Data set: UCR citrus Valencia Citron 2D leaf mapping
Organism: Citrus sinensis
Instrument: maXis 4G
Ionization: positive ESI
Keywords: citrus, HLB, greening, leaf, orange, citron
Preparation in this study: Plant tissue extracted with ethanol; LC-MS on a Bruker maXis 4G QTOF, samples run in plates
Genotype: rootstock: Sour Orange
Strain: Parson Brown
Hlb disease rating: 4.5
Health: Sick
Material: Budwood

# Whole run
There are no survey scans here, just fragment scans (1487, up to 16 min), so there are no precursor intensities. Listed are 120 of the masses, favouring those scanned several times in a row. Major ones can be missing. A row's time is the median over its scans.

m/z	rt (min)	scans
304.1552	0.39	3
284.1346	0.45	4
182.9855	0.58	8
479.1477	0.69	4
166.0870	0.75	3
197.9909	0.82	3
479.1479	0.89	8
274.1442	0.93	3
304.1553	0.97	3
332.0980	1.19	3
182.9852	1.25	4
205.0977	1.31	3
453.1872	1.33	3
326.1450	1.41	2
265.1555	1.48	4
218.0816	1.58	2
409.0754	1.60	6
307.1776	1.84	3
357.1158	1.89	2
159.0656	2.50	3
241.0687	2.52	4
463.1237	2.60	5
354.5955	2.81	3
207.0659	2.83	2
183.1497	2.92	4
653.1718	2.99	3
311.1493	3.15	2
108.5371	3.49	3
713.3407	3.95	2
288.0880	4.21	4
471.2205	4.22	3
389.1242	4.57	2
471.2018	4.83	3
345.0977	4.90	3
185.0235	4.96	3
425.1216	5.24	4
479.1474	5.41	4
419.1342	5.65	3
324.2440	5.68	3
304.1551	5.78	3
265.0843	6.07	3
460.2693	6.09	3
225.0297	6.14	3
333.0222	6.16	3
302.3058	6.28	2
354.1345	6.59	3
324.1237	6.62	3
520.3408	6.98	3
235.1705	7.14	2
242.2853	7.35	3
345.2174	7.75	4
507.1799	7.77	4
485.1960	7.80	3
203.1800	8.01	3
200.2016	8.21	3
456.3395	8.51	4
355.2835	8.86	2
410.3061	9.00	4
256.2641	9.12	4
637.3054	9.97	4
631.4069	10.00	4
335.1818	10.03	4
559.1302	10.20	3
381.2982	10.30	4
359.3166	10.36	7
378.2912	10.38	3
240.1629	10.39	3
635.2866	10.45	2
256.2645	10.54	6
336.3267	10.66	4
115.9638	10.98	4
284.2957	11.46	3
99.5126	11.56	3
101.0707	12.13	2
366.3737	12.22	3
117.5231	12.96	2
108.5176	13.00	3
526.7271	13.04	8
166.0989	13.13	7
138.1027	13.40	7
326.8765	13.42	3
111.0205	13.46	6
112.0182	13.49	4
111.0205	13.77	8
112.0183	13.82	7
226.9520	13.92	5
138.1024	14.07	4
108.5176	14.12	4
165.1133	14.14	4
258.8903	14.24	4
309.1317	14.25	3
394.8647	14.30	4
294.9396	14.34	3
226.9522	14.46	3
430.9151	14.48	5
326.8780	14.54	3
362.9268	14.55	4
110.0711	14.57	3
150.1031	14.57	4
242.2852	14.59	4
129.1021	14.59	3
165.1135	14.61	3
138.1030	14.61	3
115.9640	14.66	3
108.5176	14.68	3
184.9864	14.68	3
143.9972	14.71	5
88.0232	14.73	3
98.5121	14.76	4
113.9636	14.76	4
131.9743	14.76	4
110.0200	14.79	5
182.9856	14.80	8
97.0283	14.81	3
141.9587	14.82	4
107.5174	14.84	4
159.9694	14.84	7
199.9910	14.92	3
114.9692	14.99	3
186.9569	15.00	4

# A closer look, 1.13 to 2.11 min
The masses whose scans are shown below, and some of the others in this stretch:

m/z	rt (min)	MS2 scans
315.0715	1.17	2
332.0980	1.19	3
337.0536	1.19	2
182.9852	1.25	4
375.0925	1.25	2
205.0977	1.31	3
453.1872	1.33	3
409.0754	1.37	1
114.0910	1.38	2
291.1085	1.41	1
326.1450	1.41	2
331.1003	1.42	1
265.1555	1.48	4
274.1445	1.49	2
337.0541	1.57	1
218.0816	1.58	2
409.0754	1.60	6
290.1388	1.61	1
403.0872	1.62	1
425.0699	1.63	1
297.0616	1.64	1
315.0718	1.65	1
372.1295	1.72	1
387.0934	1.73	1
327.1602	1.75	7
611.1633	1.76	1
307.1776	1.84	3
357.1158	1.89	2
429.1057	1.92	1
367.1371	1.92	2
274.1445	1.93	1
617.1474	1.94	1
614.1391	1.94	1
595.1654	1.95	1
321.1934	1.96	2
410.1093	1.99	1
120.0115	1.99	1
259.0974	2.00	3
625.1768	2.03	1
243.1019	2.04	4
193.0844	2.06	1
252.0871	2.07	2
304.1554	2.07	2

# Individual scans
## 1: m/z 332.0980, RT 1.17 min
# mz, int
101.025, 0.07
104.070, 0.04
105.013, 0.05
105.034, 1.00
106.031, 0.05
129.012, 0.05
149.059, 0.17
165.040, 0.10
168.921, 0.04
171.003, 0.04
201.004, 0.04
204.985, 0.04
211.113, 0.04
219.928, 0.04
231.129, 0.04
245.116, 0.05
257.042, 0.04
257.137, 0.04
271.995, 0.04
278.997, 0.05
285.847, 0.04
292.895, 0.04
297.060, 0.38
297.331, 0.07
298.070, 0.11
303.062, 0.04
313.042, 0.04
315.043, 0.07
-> Mass differences fit H2O + NH3 to 297.060. C13H18NO9+; most likely C13H14O9 as [M+NH4]+. No structure assigned. A better scan would help confirm this.
Ranked candidates for C13H14O9 [M+NH4]+:
2-benzoyloxy-3,4,5-trihydroxyhexanedioic acid, O=C(OC(C(=O)O)C(O)C(O)C(O)C(=O)O)c1ccccc1, p=45%
O=C(OC(C(O)C(=O)O)C(O)C(O)C(=O)O)c1ccccc1 (in silico), p=4%
something else, p=51%

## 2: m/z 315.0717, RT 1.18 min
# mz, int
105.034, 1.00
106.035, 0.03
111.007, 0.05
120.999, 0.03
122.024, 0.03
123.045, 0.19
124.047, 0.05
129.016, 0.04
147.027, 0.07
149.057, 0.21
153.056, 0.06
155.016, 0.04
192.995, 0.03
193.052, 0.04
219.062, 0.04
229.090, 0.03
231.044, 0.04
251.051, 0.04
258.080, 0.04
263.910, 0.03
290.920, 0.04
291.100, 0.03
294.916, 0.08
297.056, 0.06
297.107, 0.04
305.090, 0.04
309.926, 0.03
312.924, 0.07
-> Comes out with scan 1, and together they fit one molecule, C13H14O9, as [M+NH4]+ there and [M+H]+ here. That would make the ion C13H15O9+.

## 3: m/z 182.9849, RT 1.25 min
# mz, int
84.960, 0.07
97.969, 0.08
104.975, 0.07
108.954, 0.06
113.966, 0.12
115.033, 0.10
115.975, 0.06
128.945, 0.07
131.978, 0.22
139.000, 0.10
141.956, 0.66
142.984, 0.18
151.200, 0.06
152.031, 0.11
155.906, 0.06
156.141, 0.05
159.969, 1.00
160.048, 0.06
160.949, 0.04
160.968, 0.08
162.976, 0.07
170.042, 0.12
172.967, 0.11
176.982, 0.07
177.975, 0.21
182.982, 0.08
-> Reads as inorganic or metal-containing ion.

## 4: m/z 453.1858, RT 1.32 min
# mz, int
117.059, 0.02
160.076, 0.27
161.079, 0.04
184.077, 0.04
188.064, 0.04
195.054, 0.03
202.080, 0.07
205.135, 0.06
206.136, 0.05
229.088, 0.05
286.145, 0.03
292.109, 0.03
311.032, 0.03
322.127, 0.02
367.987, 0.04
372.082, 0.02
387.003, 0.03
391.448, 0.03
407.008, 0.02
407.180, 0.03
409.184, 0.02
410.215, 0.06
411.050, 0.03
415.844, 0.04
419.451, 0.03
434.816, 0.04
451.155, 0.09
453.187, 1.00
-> Mass differences fit CH2O2 to 407.180. C21H29N2O9+; most likely C21H28N2O9 as [M+H]+. No structure assigned. A better scan would help confirm this.
Ranked candidates for C21H28N2O9 [M+H]+:
CN(C)CCc1c[nH]c2ccc(OC3OC(COC(=O)CC(=O)O)C(O)C(O)C3O)cc12 (in silico), p=10%
CN(C)CCc1c[nH]c2cccc(OC3OC(COC(=O)CC(=O)O)C(O)C(O)C3O)c12 (in silico), p=5%
something else, p=85%

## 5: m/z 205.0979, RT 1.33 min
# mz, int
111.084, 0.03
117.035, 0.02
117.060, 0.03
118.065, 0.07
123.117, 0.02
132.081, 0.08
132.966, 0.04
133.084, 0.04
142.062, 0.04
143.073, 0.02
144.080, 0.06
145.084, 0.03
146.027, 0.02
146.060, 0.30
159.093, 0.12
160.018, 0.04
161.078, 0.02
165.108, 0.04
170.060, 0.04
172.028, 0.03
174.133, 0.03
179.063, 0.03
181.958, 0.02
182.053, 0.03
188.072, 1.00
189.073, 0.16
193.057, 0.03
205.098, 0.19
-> Mass differences fit NH3 to 188.072, CH2O2 to 159.093. Likely Tryptophan, NC(Cc1c[nH]c2ccccc12)C(=O)O (C11H12N2O2, [M+H]+). Class: Indoles and derivatives. A better scan would help confirm this.
Ranked candidates for C11H12N2O2 [M+H]+:
Tryptophan, NC(Cc1c[nH]c2ccccc12)C(=O)O, p=87%
something else, p=13%

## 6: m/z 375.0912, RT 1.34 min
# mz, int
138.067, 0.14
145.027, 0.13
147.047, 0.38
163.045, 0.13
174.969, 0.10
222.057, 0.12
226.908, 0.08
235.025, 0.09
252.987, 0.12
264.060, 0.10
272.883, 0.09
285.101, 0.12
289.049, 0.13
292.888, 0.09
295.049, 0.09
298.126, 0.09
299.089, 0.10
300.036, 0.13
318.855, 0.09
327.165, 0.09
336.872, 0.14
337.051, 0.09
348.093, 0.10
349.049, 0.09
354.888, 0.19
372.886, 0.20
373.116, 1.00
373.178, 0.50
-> Tentative composition C13H20NaO11+. A better scan would help confirm this. Much of the strong signal is not assigned to this ion.

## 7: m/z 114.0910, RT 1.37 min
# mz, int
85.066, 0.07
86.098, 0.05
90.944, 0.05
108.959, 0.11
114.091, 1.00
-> Tentative composition C6H12NO+.

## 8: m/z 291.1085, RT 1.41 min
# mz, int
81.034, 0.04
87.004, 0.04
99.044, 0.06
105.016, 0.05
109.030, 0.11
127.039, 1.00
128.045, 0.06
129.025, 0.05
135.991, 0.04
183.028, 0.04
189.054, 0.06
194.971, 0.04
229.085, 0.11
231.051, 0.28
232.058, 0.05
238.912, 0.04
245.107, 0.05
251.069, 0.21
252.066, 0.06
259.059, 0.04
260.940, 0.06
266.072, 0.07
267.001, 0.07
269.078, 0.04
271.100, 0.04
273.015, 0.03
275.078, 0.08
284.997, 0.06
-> Tentative composition C12H19O8+.

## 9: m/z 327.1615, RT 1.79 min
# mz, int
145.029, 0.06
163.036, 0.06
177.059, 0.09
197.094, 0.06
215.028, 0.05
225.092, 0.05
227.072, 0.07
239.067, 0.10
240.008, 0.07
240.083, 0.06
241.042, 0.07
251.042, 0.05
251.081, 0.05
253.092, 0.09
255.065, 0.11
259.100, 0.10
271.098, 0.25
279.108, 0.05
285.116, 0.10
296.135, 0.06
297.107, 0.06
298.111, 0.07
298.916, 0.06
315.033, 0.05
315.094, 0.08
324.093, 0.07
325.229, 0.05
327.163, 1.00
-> Mass differences fit C3H6 to 285.116, C4H8 to 271.098, C5H8 to 259.100. Formula: undetermined. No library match.

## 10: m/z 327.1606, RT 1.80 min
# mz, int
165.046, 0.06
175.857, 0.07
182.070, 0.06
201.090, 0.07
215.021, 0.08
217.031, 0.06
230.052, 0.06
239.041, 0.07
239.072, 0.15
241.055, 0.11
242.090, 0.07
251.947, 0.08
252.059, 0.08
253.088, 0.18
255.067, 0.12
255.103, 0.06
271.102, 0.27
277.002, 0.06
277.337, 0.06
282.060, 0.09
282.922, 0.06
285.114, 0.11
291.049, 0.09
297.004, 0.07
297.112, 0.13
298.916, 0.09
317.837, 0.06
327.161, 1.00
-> Mass differences fit C3H6 to 285.114. Composition C20H23O4+; not identified further. A better scan would help confirm this.

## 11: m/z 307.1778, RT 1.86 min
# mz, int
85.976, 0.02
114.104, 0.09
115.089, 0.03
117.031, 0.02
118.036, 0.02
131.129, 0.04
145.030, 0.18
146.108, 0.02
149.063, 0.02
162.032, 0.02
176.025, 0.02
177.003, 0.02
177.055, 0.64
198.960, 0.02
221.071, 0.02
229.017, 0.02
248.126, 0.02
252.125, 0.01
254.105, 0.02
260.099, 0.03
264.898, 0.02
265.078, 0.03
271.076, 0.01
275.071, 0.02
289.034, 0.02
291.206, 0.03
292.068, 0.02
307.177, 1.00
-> Likely Feruloyl agmatine, COc1cc(C=CC(=O)NCCCCNC(=N)N)ccc1O (C15H22N4O3, [M+H]+). Class: Cinnamic acids and derivatives.
Ranked candidates for C15H22N4O3 [M+H]+:
Feruloyl agmatine, COc1cc(C=CC(=O)NCCCCNC(=N)N)ccc1O, p=73%
something else, p=27%

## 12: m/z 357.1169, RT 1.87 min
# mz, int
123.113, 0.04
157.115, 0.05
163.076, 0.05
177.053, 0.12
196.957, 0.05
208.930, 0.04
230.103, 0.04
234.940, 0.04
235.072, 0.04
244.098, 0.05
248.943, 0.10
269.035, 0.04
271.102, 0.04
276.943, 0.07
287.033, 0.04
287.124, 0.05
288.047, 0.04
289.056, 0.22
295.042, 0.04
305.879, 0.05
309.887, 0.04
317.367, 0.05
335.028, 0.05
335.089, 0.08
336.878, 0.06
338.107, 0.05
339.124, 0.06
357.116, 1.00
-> Mass differences fit C5H8 to 289.056, C6H12O6 to 177.053. Composition C14H22NaO9+; not identified further. A better scan would help confirm this.

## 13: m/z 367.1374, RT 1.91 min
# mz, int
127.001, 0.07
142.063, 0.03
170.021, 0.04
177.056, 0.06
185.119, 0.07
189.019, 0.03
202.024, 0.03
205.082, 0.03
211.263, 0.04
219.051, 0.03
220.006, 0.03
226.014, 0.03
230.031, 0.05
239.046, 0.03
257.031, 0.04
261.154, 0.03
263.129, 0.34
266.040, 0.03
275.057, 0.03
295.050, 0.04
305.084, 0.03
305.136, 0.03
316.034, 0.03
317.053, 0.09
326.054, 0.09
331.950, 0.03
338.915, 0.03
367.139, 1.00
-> C16H24NaO8+; most likely C16H24O8 as [M+Na]+. No structure assigned. A better scan would help confirm this.

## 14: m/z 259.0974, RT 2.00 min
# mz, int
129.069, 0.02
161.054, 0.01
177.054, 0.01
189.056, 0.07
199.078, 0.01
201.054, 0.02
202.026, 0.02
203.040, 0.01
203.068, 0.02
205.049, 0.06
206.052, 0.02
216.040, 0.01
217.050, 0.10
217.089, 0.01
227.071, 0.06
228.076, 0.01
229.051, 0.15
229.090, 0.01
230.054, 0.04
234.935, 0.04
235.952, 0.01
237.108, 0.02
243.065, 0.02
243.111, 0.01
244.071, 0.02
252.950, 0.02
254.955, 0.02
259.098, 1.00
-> Mass differences fit CH4O to 227.071, C3H6 to 217.050. C15H15O4+; most likely C15H14O4 as [M+H]+. No structure assigned.
Ranked candidates for C15H14O4 [M+H]+:
Xanthoxyletin, COc1c2c(cc3oc(=O)ccc13)OC(C)(C)C=C2, p=24%
5-Methoxyseselin, COc1cc2c(c3oc(=O)ccc13)C=CC(C)(C)O2, p=7%
something else, p=69%

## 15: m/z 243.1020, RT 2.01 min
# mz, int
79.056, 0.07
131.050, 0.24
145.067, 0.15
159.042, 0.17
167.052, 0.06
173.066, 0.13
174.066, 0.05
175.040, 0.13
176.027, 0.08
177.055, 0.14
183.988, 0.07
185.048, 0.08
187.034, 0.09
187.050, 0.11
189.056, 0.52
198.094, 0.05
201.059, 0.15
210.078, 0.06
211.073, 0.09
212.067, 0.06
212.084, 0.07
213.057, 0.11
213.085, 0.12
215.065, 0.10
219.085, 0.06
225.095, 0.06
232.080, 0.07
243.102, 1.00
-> Mass differences fit C5H8 to 175.040. Composition C15H15O3+; not identified further.

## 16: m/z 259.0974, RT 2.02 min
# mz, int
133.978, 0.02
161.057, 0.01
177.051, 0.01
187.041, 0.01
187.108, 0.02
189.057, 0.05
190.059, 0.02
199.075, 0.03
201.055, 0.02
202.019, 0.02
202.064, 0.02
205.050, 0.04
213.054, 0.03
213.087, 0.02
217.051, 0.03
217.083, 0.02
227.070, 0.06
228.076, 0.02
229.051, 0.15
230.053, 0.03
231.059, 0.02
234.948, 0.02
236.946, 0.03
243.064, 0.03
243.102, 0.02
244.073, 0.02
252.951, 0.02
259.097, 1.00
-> Mass differences fit CH4O to 227.070, C3H6 to 217.051, C2H6O to 213.054, C2H4O2 to 199.075. C15H15O4+; most likely C15H14O4 as [M+H]+. No structure assigned.
Ranked candidates for C15H14O4 [M+H]+:
Xanthoxyletin, COc1c2c(cc3oc(=O)ccc13)OC(C)(C)C=C2, p=24%
5-Methoxyseselin, COc1cc2c(c3oc(=O)ccc13)C=CC(C)(C)O2, p=7%
something else, p=69%

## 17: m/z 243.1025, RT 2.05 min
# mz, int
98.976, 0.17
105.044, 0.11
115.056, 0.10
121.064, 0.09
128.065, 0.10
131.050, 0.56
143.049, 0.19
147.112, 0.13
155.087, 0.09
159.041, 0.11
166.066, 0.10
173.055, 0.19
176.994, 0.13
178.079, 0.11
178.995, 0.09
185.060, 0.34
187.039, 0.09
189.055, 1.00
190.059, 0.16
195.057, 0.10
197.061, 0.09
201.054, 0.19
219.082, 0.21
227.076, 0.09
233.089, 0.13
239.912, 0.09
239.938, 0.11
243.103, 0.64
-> Mass differences fit C3H6 to 201.054. C15H15O3+; most likely C15H14O3 as [M+H]+. No structure assigned. Class: Coumarins and derivatives.
Ranked candidates:
Auraptenol, C=C(C)C(O)Cc1c(OC)ccc2ccc(=O)oc12 as [M+H-H2O]+, p=8%
Meranzin, COc1ccc2ccc(=O)oc2c1CC(O)C(C)(C)O as [M+H-2H2O]+, p=7%
something else, p=85%

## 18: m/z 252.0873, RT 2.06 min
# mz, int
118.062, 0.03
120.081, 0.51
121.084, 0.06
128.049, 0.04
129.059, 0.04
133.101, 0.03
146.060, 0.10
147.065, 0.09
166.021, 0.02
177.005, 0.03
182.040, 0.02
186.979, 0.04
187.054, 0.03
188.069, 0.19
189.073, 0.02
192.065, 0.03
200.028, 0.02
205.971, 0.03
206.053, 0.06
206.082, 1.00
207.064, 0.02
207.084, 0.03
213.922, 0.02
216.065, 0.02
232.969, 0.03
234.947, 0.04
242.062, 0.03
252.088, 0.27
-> Mass differences fit CH2O2 to 206.082. Likely n-carboxyacetyl-d-phenylalanine, O=C(O)CC(=O)NC(Cc1ccccc1)C(=O)O (C12H13NO5, [M+H]+). Class: Carboxylic acids and derivatives.
Ranked candidates for C12H13NO5 [M+H]+:
n-carboxyacetyl-d-phenylalanine, O=C(O)CC(=O)NC(Cc1ccccc1)C(=O)O, p=72%
something else, p=28%

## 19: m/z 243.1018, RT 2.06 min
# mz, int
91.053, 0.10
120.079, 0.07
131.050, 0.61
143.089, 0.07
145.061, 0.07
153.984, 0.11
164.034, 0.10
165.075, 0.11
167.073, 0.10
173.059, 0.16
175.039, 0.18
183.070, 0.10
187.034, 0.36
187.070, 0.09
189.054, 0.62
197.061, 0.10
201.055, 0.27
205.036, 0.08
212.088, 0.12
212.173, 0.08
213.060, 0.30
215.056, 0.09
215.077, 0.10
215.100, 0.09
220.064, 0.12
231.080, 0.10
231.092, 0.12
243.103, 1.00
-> Mass differences fit C3H6 to 201.055, C2H6O to 197.061, C5H8 to 175.039. Formula: undetermined. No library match.

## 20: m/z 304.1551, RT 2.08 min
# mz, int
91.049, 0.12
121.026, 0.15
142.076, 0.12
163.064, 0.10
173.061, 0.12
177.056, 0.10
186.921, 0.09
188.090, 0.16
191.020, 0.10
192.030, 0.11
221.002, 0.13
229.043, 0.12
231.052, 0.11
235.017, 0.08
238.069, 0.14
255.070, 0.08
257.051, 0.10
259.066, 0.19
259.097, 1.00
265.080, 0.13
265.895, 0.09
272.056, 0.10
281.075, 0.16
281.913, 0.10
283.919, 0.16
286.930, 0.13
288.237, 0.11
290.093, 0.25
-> Mass differences fit C2H7N to 259.097. Composition C17H22NO4+; not identified further. A better scan would help confirm this. Much of the strong signal is not assigned to this ion.

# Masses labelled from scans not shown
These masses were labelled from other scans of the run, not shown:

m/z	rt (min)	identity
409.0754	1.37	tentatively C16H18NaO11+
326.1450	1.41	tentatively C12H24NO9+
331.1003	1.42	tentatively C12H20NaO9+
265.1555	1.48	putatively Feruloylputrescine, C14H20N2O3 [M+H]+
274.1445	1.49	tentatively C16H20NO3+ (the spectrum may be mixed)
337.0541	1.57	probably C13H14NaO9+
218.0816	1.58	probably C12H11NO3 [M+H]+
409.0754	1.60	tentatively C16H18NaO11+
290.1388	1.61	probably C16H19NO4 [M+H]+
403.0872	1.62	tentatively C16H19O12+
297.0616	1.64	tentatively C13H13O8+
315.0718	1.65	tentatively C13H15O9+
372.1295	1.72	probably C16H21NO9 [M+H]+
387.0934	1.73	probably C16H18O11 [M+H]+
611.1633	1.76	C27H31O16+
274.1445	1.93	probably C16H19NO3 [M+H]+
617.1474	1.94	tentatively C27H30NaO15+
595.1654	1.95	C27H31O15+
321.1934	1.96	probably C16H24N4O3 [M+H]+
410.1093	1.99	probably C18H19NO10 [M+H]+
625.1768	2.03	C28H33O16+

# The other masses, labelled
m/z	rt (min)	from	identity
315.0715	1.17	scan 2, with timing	probably [M+H]+ of the molecule that gives 332.0980 (C13H14O9)
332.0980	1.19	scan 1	probably C13H14O9 [M+NH4]+
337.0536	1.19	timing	probably [M+Na]+ of the molecule that gives 332.0980 (C13H14O9)
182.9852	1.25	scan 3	probably an inorganic or metal-containing ion
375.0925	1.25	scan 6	tentatively C13H20NaO11+ (the spectrum may be mixed)
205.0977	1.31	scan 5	likely Tryptophan, C11H12N2O2 [M+H]+
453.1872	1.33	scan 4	probably C21H28N2O9 [M+H]+
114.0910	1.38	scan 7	tentatively C6H12NO+
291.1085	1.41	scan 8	tentatively C12H19O8+
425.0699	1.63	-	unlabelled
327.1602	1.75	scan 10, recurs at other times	probably C20H23O4+ (perhaps background, or a peak's tail)
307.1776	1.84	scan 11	likely Feruloyl agmatine, C15H22N4O3 [M+H]+
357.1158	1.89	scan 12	probably C14H22NaO9+
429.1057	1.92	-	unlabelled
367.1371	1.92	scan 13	probably C16H24O8 [M+Na]+
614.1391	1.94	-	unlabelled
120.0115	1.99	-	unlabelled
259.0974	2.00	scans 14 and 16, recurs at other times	probably C15H14O4 [M+H]+ (perhaps background, or a peak's tail)
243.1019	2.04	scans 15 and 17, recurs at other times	probably C15H14O3 [M+H]+ (perhaps background, or a peak's tail)
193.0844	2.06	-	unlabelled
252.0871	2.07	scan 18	likely n-carboxyacetyl-d-phenylalanine, C12H13NO5 [M+H]+
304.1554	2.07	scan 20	probably C17H22NO4+ (the spectrum may be mixed)

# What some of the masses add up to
- At 1.19 min, 3 masses probably come from one molecule, C13H14O9: 332.0980 [M+NH4]+, 315.0715 [M+H]+ and 337.0536 [M+Na]+.